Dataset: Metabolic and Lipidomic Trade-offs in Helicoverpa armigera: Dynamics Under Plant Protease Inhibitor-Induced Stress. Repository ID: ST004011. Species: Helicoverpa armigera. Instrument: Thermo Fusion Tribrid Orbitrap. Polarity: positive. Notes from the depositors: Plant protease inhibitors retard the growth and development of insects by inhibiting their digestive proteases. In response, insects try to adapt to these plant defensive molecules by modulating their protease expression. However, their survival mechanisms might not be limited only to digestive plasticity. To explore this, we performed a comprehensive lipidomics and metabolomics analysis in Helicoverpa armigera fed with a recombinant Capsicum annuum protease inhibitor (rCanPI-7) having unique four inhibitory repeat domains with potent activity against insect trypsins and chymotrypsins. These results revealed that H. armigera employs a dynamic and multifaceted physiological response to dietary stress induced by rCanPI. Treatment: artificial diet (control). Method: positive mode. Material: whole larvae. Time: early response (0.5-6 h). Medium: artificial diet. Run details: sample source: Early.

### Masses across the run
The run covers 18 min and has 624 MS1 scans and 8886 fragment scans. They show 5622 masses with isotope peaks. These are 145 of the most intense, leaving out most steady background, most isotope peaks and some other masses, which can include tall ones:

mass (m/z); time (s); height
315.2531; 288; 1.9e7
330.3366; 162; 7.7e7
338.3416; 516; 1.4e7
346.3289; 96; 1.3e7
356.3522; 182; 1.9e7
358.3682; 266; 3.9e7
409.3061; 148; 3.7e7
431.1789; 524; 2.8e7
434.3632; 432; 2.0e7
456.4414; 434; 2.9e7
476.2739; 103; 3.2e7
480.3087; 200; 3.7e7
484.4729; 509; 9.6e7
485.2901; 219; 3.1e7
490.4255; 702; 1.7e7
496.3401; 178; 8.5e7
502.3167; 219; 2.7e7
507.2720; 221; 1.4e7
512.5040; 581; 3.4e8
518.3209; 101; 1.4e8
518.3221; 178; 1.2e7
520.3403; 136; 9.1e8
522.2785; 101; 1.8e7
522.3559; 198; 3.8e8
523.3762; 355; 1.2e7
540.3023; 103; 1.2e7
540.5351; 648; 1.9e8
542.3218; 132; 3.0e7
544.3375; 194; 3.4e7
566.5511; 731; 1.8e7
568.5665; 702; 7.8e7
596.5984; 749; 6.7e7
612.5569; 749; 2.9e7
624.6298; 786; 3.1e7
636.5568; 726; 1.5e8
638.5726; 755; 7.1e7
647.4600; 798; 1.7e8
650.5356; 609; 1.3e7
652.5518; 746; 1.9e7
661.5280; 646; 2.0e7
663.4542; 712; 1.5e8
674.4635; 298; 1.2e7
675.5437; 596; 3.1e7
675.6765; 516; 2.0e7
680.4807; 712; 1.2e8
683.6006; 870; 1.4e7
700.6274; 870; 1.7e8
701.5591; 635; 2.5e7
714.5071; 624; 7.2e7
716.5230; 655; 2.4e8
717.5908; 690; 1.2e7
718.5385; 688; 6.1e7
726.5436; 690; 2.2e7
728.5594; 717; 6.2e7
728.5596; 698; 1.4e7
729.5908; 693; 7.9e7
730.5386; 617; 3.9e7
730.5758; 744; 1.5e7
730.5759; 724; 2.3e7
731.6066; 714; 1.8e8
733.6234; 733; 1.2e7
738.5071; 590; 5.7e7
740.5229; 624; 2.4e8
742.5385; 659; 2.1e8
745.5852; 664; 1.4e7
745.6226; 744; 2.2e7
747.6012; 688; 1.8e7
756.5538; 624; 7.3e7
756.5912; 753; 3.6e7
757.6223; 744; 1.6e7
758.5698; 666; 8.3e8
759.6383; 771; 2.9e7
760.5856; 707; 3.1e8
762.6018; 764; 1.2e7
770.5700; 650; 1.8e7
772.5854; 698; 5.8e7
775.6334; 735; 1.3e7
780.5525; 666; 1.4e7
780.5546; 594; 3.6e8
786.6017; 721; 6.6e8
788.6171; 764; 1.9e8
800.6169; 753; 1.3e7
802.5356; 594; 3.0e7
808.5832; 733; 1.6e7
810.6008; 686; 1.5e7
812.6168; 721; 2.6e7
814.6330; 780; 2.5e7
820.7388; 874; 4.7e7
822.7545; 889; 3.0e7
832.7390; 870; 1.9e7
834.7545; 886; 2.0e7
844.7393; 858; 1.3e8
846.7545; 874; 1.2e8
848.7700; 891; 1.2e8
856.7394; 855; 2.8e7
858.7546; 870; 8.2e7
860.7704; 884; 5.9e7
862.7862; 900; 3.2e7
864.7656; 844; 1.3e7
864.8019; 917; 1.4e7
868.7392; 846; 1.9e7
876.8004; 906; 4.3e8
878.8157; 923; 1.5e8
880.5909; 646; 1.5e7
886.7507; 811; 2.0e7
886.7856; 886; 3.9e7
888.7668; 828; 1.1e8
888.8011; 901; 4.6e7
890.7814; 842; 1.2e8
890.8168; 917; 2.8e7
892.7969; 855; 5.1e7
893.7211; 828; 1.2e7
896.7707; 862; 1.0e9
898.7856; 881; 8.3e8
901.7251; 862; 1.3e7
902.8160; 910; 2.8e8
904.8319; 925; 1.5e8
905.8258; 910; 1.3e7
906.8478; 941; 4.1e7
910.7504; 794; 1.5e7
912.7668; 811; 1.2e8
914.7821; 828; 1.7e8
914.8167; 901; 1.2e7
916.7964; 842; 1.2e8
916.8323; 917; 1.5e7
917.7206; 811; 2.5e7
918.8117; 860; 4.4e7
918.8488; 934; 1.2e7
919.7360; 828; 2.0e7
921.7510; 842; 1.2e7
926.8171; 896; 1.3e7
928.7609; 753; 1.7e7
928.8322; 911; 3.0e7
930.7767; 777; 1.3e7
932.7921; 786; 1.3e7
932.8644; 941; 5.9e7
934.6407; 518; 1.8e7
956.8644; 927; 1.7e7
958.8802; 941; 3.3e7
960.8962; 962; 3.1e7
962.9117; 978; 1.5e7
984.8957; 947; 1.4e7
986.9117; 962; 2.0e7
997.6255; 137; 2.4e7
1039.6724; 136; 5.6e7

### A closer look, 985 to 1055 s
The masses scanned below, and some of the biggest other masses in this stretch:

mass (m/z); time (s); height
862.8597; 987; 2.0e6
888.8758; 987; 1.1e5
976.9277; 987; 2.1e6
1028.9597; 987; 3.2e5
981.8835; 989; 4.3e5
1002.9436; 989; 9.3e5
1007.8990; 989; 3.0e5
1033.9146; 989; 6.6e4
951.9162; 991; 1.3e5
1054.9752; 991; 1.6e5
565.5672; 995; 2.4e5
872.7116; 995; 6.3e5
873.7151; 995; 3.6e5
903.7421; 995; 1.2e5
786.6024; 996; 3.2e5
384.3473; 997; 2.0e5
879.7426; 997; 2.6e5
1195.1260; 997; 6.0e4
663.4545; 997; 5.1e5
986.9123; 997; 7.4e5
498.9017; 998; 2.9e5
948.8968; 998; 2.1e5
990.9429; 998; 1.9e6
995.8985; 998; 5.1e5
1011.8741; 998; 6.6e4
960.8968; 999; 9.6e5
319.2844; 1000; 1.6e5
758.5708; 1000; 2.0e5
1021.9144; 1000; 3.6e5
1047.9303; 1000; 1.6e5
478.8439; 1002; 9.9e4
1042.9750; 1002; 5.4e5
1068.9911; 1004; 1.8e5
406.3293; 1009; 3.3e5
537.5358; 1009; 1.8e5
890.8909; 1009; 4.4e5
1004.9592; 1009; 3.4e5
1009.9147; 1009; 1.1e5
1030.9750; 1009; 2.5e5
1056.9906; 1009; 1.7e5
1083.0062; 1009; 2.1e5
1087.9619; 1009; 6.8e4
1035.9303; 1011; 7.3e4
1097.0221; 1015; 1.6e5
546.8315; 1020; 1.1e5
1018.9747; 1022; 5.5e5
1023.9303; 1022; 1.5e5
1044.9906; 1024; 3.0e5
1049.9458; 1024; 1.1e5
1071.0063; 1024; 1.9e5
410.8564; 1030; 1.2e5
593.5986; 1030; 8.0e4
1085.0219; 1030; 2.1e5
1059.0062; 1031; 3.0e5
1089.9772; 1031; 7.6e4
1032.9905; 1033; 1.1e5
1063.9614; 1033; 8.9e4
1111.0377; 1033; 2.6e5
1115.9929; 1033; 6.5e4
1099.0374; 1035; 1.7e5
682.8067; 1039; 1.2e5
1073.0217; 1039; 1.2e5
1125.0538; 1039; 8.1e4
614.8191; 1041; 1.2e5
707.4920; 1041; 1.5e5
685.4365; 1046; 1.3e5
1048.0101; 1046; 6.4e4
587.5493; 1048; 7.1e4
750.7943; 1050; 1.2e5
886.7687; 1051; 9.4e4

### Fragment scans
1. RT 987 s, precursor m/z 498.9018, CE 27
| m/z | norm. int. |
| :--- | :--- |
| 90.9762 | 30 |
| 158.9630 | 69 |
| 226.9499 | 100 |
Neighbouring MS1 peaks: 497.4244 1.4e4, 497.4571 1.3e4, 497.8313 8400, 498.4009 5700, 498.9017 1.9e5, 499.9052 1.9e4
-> Likely salt cluster ion.

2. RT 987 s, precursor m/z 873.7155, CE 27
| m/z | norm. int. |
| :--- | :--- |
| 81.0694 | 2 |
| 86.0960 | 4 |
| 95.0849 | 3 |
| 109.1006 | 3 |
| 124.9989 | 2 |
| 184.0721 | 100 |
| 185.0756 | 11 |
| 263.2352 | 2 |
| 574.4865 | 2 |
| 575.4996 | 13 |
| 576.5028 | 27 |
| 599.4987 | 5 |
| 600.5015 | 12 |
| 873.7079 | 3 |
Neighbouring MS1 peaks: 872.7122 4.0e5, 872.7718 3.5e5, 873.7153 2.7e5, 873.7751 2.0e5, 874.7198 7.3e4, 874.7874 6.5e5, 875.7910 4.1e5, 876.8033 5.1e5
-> Lipid PC 42:1 (C50H98NO8P, [M+H]+); chains and positions are not fixed. What was isolated is the M+1 isotope of that ion.

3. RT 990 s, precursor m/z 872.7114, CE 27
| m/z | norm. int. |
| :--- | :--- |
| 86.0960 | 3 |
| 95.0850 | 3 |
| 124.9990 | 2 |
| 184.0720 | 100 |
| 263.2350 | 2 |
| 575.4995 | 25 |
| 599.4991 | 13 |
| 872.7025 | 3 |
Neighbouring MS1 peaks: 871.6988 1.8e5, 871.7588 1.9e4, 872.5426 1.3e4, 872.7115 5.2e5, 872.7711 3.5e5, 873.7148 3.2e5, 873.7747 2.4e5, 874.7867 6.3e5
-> PC 42:1, C50H98NO8P, [M+H]+; phosphatidylcholine by its class-specific fragments.
Fragment ions: 872.7025: C50H99NO8P+ precursor; 575.4995: C37H67O4+; 184.0720: C5H15NO4P+

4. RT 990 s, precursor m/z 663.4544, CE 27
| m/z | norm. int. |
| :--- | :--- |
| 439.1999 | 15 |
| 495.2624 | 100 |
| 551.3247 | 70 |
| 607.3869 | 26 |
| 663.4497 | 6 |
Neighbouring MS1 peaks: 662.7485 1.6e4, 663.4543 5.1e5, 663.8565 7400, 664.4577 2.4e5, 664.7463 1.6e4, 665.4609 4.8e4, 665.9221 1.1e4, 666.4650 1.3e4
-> Tris(2,4-di-tert-butylphenyl)phosphate, C42H63O4P, [M+H]+, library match (level 2). SMILES CC(C)(C)c1ccc(OP(=O)(Oc2ccc(C(C)(C)C)cc2C(C)(C)C)Oc2ccc(C(C)(C)C)cc2C(C)(C)C)c(C(C)(C)C)c1. Compound class: Organic acids and derivatives > Organic phosphoric acids and derivatives.
Fragment ions: 663.4497: C42H64O4P+ precursor; 607.3869: C38H56O4P+; 551.3247: C34H48O4P+; 495.2624: C30H40O4P+; 439.1999: C26H32O4P+

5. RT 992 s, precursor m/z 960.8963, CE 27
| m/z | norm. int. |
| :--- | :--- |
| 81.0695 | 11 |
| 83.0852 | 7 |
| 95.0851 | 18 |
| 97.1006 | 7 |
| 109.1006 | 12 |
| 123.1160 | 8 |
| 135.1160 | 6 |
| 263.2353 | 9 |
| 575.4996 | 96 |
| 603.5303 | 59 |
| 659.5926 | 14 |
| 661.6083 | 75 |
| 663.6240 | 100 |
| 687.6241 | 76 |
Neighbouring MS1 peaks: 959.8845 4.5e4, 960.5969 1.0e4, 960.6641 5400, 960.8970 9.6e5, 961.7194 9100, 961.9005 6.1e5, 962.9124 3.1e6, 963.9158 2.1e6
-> triacylglycerol; TG 58:2; C61H114O6; [M+NH4]+.
Fragment ions: 687.6241: C45H83O4+; 663.6240: C43H83O4+; 661.6083: C43H81O4+; 659.5926: C43H79O4+; 603.5303: C39H71O4+; 575.4996: C37H67O4+; 263.2353: C18H31O+; 135.1160: C10H15+; 123.1160: C9H15+; 109.1006: C8H13+; 97.1006: C7H13+; 95.0851: C7H11+; 83.0852: C6H11+; 81.0695: C6H9+

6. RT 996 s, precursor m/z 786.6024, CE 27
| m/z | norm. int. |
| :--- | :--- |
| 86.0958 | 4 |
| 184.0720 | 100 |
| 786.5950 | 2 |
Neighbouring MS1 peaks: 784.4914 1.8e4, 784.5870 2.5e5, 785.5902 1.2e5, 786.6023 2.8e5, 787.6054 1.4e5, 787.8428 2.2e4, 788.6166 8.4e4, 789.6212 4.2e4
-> Composition C44H85NO8P+; not identified further. Class: Glycerophospholipids.
Fragment ions: 786.5950: C44H85NO8P+ precursor; 184.0720: C5H15NO4P+

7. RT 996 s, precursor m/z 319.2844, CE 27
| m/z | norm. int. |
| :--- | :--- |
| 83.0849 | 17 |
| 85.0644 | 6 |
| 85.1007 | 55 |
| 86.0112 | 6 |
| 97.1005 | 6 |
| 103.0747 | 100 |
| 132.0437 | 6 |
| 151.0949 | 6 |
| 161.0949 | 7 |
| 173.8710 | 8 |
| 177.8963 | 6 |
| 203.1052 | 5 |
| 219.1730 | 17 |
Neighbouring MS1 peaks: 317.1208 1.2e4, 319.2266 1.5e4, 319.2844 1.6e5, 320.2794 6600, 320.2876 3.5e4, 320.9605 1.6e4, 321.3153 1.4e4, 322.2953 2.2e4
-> Ion C18H39O4+, likely [M+H]+ of C18H38O4; structure open. Class: Organooxygen compounds.
Fragment ions: 151.0949: C6H15O4+; 103.0747: C5H11O2+; 97.1005: C7H13+; 85.1007: C6H13+; 85.0644: C5H9O+; 83.0849: C6H11+
Possible structures for C18H38O4 [M+H]+ (probability): 0.11 1-[2-[2-(2-methoxyethoxy)ethoxy]ethoxy]undecane, CCCCCCCCCCCOCCOCCOCCOC; 0.89 something else

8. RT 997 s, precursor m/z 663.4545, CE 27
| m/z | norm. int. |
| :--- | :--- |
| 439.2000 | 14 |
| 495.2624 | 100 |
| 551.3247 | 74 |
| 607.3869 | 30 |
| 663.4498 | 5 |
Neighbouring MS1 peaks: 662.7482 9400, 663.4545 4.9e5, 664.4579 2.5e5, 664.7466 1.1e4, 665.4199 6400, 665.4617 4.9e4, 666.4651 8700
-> [M+H]+ of Tris(2,4-di-tert-butylphenyl)phosphate (C42H63O4P); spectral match. CC(C)(C)c1ccc(OP(=O)(Oc2ccc(C(C)(C)C)cc2C(C)(C)C)Oc2ccc(C(C)(C)C)cc2C(C)(C)C)c(C(C)(C)C)c1. (Organic phosphoric acids and derivatives).
Fragment ions: 663.4498: C42H64O4P+ precursor; 607.3869: C38H56O4P+; 551.3247: C34H48O4P+; 495.2624: C30H40O4P+; 439.2000: C26H32O4P+

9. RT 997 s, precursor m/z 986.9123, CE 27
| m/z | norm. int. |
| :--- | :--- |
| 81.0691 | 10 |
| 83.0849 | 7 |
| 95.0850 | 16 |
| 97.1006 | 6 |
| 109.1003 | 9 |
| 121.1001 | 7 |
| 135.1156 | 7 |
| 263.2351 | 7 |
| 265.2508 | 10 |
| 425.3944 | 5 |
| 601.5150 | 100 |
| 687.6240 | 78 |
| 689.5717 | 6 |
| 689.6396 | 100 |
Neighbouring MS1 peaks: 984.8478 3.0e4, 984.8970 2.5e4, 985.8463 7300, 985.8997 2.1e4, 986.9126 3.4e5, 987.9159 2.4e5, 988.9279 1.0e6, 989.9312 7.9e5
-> Lipid: TG 60:3 (C63H116O6, [M+NH4]+).
Fragment ions: 689.6396: C45H85O4+; 687.6240: C45H83O4+; 601.5150: C39H69O4+; 265.2508: C18H33O+; 263.2351: C18H31O+; 135.1156: C10H15+; 121.1001: C9H13+; 109.1003: C8H13+; 97.1006: C7H13+; 95.0850: C7H11+; 83.0849: C6H11+; 81.0691: C6H9+

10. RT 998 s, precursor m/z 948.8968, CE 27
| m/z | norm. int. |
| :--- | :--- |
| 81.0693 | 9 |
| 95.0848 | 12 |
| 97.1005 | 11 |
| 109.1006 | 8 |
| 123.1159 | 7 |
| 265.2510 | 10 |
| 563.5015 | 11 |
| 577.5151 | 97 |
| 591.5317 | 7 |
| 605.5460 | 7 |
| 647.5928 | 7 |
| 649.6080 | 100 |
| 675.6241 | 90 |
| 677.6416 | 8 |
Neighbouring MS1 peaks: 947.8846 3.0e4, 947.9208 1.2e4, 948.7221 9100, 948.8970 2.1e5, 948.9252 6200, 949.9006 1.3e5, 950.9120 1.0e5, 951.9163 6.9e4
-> triacylglycerol; TG 57:1; C60H114O6; [M+NH4]+.
Fragment ions: 677.6416: C44H85O4+; 675.6241: C44H83O4+; 649.6080: C42H81O4+; 647.5928: C42H79O4+; 605.5460: C39H73O4+; 591.5317: C38H71O4+; 577.5151: C37H69O4+; 563.5015: C36H67O4+; 265.2510: C18H33O+; 123.1159: C9H15+; 109.1006: C8H13+; 97.1005: C7H13+; 95.0848: C7H11+; 81.0693: C6H9+

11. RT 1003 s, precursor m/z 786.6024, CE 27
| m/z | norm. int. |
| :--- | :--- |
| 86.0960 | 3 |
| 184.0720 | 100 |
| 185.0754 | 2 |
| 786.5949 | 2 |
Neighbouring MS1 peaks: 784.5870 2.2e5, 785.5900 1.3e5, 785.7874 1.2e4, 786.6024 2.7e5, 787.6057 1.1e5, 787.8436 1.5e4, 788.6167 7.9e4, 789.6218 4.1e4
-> Composition C44H85NO8P+; not identified further. Class: Glycerophospholipids.
Fragment ions: 786.5949: C44H85NO8P+ precursor; 184.0720: C5H15NO4P+

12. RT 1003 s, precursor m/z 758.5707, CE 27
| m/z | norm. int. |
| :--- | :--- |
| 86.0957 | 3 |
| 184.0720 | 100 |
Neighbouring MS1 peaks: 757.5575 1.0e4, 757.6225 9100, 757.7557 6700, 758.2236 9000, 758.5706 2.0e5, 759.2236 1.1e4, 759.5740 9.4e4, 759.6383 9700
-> PC 34:2, C42H80NO8P, [M+H]+; phosphatidylcholine by its class-specific fragments. Only the total of carbons and double bonds is known.
Fragment ions: 184.0720: C5H15NO4P+

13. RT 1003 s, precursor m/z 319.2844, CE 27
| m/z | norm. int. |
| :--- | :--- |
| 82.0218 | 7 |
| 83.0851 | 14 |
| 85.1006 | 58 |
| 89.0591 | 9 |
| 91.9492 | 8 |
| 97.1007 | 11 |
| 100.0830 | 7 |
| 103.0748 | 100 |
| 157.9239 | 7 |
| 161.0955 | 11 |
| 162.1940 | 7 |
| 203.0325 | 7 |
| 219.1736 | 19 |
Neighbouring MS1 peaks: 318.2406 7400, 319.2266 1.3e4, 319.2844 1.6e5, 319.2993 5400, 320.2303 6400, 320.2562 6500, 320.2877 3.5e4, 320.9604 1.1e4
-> Ion C18H39O4+, likely [M+H]+ of C18H38O4; structure open. Class: Organooxygen compounds.
Fragment ions: 103.0748: C5H11O2+; 97.1007: C7H13+; 85.1006: C6H13+; 83.0851: C6H11+
Possible structures for C18H38O4 [M+H]+ (probability): 0.11 1-[2-[2-(2-methoxyethoxy)ethoxy]ethoxy]undecane, CCCCCCCCCCCOCCOCCOCCOC; 0.89 something else

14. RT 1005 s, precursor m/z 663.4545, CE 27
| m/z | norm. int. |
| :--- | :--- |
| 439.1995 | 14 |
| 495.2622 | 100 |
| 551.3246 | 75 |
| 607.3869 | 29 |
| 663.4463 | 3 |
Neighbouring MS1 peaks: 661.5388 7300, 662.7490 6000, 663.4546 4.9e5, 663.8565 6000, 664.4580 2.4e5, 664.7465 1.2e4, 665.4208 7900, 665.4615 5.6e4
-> Putatively Tris(2,4-di-tert-butylphenyl)phosphate (C42H63O4P, [M+H]+): CC(C)(C)c1ccc(OP(=O)(Oc2ccc(C(C)(C)C)cc2C(C)(C)C)Oc2ccc(C(C)(C)C)cc2C(C)(C)C)c(C(C)(C)C)c1. (Organic acids and derivatives / Organic phosphoric acids and derivatives).
Fragment ions: 663.4463: C42H64O4P+ precursor; 607.3869: C38H56O4P+; 551.3246: C34H48O4P+; 495.2622: C30H40O4P+; 439.1995: C26H32O4P+

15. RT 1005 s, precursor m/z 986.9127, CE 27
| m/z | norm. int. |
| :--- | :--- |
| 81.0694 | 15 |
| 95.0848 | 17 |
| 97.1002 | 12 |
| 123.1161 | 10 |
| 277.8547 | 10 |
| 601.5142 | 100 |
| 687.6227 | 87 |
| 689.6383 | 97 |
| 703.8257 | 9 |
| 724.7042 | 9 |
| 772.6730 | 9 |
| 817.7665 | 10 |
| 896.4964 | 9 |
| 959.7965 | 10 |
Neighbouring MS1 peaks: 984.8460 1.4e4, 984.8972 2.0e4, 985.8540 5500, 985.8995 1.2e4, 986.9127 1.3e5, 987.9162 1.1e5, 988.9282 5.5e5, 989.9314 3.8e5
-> Level 3: TG 60:3 | C63H116O6 | [M+NH4]+.
Fragment ions: 689.6383: C45H85O4+; 687.6227: C45H83O4+; 601.5142: C39H69O4+; 123.1161: C9H15+; 97.1002: C7H13+; 95.0848: C7H11+; 81.0694: C6H9+

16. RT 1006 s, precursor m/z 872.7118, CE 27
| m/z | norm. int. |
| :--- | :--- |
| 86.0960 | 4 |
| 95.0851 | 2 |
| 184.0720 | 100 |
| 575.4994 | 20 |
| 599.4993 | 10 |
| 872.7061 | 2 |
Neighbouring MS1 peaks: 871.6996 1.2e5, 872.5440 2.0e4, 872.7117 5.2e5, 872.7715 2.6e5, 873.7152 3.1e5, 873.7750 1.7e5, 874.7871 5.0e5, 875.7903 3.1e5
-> phosphatidylcholine; PC 42:1; C50H98NO8P; [M+H]+.
Fragment ions: 872.7061: C50H99NO8P+ precursor; 575.4994: C37H67O4+; 184.0720: C5H15NO4P+

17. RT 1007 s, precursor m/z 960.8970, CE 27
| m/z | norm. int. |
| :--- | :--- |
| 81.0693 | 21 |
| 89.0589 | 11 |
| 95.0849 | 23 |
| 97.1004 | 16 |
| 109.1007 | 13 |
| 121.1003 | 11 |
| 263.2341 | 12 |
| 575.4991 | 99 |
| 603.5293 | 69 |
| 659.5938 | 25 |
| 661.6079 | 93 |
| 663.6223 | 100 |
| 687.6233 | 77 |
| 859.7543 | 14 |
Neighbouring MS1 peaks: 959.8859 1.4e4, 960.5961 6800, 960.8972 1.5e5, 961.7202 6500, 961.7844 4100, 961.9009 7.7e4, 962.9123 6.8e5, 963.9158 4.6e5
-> Lipid: TG 58:2 (C61H114O6, [M+NH4]+). Sum composition; the individual chains are not resolved.
Fragment ions: 687.6233: C45H83O4+; 663.6223: C43H83O4+; 661.6079: C43H81O4+; 659.5938: C43H79O4+; 603.5293: C39H71O4+; 575.4991: C37H67O4+; 121.1003: C9H13+; 109.1007: C8H13+; 97.1004: C7H13+; 95.0849: C7H11+; 81.0693: C6H9+

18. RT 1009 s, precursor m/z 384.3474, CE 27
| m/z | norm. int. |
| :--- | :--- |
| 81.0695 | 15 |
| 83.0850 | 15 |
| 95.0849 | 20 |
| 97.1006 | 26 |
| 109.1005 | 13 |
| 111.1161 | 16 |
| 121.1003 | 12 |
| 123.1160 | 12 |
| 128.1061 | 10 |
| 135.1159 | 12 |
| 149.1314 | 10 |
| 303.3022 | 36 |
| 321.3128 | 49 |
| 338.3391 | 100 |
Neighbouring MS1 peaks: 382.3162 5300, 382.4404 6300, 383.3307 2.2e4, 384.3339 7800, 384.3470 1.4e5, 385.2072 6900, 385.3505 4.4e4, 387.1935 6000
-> Ion C23H46NO3+, likely [M+H]+ of C23H45NO3; structure open.
Fragment ions: 338.3391: C22H44NO+; 321.3128: C22H41O+; 303.3022: C22H39+; 149.1314: C11H17+; 135.1159: C10H15+; 128.1061: C7H14NO+; 123.1160: C9H15+; 121.1003: C9H13+; 111.1161: C8H15+; 109.1005: C8H13+; 97.1006: C7H13+; 95.0849: C7H11+; 83.0850: C6H11+; 81.0695: C6H9+

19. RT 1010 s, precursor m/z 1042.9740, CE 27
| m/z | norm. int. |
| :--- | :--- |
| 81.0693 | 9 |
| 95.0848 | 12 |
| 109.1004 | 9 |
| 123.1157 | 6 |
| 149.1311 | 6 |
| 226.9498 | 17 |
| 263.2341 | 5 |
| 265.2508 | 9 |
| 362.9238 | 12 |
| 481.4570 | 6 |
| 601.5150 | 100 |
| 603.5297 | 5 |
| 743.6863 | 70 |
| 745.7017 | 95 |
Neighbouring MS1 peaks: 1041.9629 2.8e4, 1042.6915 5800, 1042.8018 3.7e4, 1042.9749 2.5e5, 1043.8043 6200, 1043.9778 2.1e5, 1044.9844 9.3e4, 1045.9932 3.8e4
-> Ion C67H128NO6+, likely [M+NH4]+ of C67H124O6; structure open. Class: Glycerolipids.
Fragment ions: 745.7017: C49H93O4+; 743.6863: C49H91O4+; 603.5297: C39H71O4+; 601.5150: C39H69O4+; 481.4570: C31H61O3+; 265.2508: C18H33O+; 149.1311: C11H17+; 123.1157: C9H15+; 109.1004: C8H13+; 95.0848: C7H11+; 81.0693: C6H9+

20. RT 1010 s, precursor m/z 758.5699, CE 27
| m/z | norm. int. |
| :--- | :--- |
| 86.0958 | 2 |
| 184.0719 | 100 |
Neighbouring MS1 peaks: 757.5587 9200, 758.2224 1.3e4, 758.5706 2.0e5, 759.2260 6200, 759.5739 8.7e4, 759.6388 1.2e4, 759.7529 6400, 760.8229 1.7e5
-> Lipid PC 34:2 (C42H80NO8P, [M+H]+); chains and positions are not fixed.
Fragment ions: 184.0719: C5H15NO4P+

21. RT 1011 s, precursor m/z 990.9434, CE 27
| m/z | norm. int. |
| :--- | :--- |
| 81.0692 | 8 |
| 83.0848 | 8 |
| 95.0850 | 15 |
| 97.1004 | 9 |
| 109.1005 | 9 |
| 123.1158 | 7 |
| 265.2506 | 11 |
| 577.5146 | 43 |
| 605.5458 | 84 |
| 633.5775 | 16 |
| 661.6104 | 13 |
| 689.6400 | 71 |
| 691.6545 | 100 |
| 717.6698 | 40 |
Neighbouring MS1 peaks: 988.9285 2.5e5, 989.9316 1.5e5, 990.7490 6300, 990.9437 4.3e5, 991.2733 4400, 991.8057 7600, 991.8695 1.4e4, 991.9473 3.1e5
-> triacylglycerol; TG 60:1; C63H120O6; [M+NH4]+.
Fragment ions: 717.6698: C47H89O4+; 691.6545: C45H87O4+; 689.6400: C45H85O4+; 661.6104: C43H81O4+; 633.5775: C41H77O4+; 605.5458: C39H73O4+; 577.5146: C37H69O4+; 265.2506: C18H33O+; 123.1158: C9H15+; 109.1005: C8H13+; 97.1004: C7H13+; 95.0850: C7H11+; 83.0848: C6H11+; 81.0692: C6H9+

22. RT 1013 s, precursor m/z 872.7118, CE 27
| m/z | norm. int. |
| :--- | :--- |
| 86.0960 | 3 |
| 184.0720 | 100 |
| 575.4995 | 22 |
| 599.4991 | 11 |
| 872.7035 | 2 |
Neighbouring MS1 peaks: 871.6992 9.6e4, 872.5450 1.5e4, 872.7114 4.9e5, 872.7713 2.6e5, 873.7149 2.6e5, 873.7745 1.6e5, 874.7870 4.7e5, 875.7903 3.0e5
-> Lipid: PC 42:1 (C50H98NO8P, [M+H]+).
Fragment ions: 872.7035: C50H99NO8P+ precursor; 575.4995: C37H67O4+; 184.0720: C5H15NO4P+

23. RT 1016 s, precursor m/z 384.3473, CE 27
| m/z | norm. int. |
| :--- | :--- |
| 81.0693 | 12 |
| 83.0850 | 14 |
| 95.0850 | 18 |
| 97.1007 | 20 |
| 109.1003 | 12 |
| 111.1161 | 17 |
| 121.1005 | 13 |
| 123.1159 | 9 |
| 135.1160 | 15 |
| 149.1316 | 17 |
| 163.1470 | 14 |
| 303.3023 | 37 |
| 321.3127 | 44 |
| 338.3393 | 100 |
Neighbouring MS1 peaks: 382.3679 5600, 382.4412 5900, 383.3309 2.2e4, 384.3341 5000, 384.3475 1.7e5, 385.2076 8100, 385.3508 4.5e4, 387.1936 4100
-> Ion C23H46NO3+, likely [M+H]+ of C23H45NO3; structure open.
Fragment ions: 338.3393: C22H44NO+; 321.3127: C22H41O+; 303.3023: C22H39+; 163.1470: C12H19+; 149.1316: C11H17+; 135.1160: C10H15+; 123.1159: C9H15+; 121.1005: C9H13+; 111.1161: C8H15+; 109.1003: C8H13+; 97.1007: C7H13+; 95.0850: C7H11+; 83.0850: C6H11+; 81.0693: C6H9+
Possible structures for C23H45NO3 [M+H]+ (probability): 0.14 23-amino-23-oxotricosanoic acid, NC(=O)CCCCCCCCCCCCCCCCCCCCCC(=O)O; 0.86 something else

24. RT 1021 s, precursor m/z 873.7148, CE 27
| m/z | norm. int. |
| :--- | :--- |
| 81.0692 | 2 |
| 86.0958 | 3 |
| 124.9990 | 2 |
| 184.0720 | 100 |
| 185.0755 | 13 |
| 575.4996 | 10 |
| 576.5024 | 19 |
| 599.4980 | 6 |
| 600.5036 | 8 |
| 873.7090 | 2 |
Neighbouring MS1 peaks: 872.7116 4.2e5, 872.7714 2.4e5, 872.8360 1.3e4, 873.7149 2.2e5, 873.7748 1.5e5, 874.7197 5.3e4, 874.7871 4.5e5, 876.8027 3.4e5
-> Lipid PC 42:1 (C50H98NO8P, [M+H]+); chains and positions are not fixed. What was isolated is the M+1 isotope of that ion.

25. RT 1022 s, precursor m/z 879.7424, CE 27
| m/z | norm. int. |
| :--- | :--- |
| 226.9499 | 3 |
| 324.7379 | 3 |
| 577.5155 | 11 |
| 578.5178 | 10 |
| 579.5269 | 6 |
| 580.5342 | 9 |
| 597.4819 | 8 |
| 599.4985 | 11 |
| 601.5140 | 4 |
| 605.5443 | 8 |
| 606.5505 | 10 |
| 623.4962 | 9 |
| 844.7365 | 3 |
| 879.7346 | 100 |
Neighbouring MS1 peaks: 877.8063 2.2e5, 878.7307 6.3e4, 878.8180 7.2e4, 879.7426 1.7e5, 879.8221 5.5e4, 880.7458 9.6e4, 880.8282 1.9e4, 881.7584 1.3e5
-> Ion C55H100NaO6+, likely [M+Na]+ of C55H100O6; structure open. Class: Glycerolipids. A better scan would help confirm this.
Fragment ions: 879.7346: C55H100NaO6+ precursor; 623.4962: C39H68NaO4+; 579.5269: C35H72NaO4+

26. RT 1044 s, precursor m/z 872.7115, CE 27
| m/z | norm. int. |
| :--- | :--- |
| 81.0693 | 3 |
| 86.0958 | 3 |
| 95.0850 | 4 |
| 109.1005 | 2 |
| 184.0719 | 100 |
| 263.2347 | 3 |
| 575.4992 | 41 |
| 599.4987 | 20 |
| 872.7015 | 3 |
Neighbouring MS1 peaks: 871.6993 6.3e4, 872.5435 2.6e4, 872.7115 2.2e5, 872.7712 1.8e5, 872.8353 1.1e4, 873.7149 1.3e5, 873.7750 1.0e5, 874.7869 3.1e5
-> Ion C50H99NO8P+, likely [M+H]+ of C50H98NO8P; structure open. Class: Glycerophospholipids.
Fragment ions: 872.7015: C50H99NO8P+ precursor; 575.4992: C37H67O4+; 184.0719: C5H15NO4P+

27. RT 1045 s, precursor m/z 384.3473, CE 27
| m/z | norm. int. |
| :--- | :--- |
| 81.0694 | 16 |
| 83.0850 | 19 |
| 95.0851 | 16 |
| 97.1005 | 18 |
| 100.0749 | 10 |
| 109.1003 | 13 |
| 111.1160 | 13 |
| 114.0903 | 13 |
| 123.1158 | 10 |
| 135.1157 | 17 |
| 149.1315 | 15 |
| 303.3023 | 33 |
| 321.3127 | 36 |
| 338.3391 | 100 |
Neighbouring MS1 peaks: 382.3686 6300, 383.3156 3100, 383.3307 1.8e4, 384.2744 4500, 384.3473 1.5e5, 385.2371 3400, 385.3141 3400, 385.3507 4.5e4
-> Ion C23H46NO3+, likely [M+H]+ of C23H45NO3; structure open.
Fragment ions: 338.3391: C22H44NO+; 321.3127: C22H41O+; 303.3023: C22H39+; 149.1315: C11H17+; 135.1157: C10H15+; 123.1158: C9H15+; 114.0903: C6H12NO+; 111.1160: C8H15+; 109.1003: C8H13+; 100.0749: C5H10NO+; 97.1005: C7H13+; 95.0851: C7H11+; 83.0850: C6H11+; 81.0694: C6H9+
Possible structures for C23H45NO3 [M+H]+ (probability): 0.14 23-amino-23-oxotricosanoic acid, NC(=O)CCCCCCCCCCCCCCCCCCCCCC(=O)O; 0.86 something else

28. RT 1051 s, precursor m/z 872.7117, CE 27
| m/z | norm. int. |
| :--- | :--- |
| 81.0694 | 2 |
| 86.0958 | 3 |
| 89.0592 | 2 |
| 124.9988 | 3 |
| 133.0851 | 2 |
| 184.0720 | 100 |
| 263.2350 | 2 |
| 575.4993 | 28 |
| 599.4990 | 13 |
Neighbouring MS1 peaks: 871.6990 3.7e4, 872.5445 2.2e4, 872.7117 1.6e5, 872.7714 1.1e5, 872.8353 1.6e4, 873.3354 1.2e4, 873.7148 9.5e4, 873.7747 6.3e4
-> Level 3: PC 42:1 | C50H98NO8P | [M+H]+.
Fragment ions: 575.4993: C37H67O4+; 184.0720: C5H15NO4P+

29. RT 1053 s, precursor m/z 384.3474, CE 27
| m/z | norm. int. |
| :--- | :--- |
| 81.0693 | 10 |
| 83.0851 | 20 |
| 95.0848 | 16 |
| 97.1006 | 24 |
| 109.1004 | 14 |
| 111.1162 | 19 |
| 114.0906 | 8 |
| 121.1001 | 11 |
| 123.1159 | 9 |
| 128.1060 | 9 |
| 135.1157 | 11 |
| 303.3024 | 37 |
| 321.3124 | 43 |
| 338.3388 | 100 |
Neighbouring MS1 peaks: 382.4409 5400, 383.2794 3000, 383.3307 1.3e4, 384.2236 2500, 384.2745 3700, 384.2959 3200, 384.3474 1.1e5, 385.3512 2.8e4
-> Ion C23H46NO3+, likely [M+H]+ of C23H45NO3; structure open.
Fragment ions: 338.3388: C22H44NO+; 321.3124: C22H41O+; 303.3024: C22H39+; 135.1157: C10H15+; 128.1060: C7H14NO+; 123.1159: C9H15+; 121.1001: C9H13+; 114.0906: C6H12NO+; 111.1162: C8H15+; 109.1004: C8H13+; 97.1006: C7H13+; 95.0848: C7H11+; 83.0851: C6H11+; 81.0693: C6H9+
Possible structures for C23H45NO3 [M+H]+ (probability): 0.14 23-amino-23-oxotricosanoic acid, NC(=O)CCCCCCCCCCCCCCCCCCCCCC(=O)O; 0.86 something else

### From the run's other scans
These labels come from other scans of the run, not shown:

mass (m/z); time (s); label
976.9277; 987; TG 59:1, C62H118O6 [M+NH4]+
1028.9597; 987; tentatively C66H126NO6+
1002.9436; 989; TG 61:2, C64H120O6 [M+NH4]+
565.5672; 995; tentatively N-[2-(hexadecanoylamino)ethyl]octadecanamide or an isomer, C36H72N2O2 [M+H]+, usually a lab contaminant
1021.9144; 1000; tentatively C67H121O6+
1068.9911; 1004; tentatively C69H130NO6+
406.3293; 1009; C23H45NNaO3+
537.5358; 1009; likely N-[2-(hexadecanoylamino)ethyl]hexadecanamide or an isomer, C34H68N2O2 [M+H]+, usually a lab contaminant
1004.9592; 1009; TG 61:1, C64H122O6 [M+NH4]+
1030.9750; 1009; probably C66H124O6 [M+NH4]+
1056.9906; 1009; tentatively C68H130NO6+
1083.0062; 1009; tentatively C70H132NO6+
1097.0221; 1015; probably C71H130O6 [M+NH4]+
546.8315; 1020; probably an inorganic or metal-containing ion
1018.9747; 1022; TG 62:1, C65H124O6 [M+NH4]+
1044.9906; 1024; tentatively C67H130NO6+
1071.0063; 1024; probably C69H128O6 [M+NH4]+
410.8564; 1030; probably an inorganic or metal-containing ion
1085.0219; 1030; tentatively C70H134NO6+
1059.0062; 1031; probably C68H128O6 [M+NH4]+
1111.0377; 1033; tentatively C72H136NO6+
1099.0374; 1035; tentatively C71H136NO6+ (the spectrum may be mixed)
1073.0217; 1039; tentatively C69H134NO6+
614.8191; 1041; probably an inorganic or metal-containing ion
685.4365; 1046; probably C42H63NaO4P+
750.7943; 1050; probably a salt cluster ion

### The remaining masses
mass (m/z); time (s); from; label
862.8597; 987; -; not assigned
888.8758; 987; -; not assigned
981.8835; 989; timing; probably [M+Na]+ of the molecule that gives 976.9277 (TG 59:1)
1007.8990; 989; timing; probably [M+Na]+ of the molecule that gives 1002.9436 (TG 61:2)
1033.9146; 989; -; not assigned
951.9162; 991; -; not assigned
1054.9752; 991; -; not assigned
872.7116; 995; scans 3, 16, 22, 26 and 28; PC 42:1, C50H98NO8P [M+H]+
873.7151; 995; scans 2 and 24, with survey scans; probably an isotope peak of 872.7116
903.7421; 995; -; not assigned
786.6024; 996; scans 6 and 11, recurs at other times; C44H85NO8P+ (perhaps background, or a peak's tail)
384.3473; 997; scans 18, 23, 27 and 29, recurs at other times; probably C23H45NO3 [M+H]+ (perhaps background, or a peak's tail)
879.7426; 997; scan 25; probably C55H100O6 [M+Na]+
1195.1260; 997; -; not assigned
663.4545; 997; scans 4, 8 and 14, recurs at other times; putatively Tris(2,4-di-tert-butylphenyl)phosphate, C42H63O4P [M+H]+, usually a lab contaminant (perhaps background, or a peak's tail)
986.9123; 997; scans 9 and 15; TG 60:3, C63H116O6 [M+NH4]+
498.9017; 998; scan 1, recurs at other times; probably a salt cluster ion (perhaps background, or a peak's tail)
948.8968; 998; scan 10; TG 57:1, C60H114O6 [M+NH4]+
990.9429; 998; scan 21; TG 60:1, C63H120O6 [M+NH4]+
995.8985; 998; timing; probably [M+Na]+ of the molecule that gives 990.9429 (TG 60:1)
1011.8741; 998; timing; probably [M+K]+ of the molecule that gives 990.9429 (TG 60:1)
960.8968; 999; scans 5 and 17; TG 58:2, C61H114O6 [M+NH4]+
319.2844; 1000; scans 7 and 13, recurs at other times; probably C18H38O4 [M+H]+ (perhaps background, or a peak's tail)
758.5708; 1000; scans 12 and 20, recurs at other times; PC 34:2, C42H80NO8P [M+H]+ (perhaps background, or a peak's tail)
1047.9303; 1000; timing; probably [M+Na]+ of the molecule that gives 1042.9750 (C67H124O6)
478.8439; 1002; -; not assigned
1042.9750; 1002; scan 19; probably C67H124O6 [M+NH4]+
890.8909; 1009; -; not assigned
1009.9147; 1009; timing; probably [M+Na]+ of the molecule that gives 1004.9592 (TG 61:1)
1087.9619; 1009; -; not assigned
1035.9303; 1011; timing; probably [M+Na]+ of the molecule that gives 1030.9750 (C66H124O6)
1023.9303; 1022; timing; probably [M+Na]+ of the molecule that gives 1018.9747 (TG 62:1)
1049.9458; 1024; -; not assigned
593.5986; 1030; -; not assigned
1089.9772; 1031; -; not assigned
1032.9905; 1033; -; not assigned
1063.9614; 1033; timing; probably [M+Na]+ of the molecule that gives 1059.0062 (C68H128O6)
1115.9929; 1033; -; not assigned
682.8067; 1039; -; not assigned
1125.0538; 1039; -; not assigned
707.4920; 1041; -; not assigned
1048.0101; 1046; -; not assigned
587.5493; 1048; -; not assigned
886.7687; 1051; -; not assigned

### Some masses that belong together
- At 987 s, 2 masses probably come from one molecule, TG 59:1 (C62H118O6): 976.9277 [M+NH4]+ and 981.8835 [M+Na]+.
- At 989 s, 2 masses probably come from one molecule, TG 61:2 (C64H120O6): 1002.9436 [M+NH4]+ and 1007.8990 [M+Na]+.
- At 998 s, 3 masses probably come from one molecule, TG 60:1 (C63H120O6): 990.9429 [M+NH4]+, 995.8985 [M+Na]+ and 1011.8741 [M+K]+.
- At 1002 s, 2 masses probably come from one molecule, C67H124O6: 1042.9750 [M+NH4]+ and 1047.9303 [M+Na]+.
- At 1009 s, 2 masses probably come from one molecule, TG 61:1 (C64H122O6): 1004.9592 [M+NH4]+ and 1009.9147 [M+Na]+.
- At 1009 s, 2 masses probably come from one molecule, C66H124O6: 1030.9750 [M+NH4]+ and 1035.9303 [M+Na]+.
- At 1022 s, 2 masses probably come from one molecule, TG 62:1 (C65H124O6): 1018.9747 [M+NH4]+ and 1023.9303 [M+Na]+.
- At 1031 s, 2 masses probably come from one molecule, C68H128O6: 1059.0062 [M+NH4]+ and 1063.9614 [M+Na]+.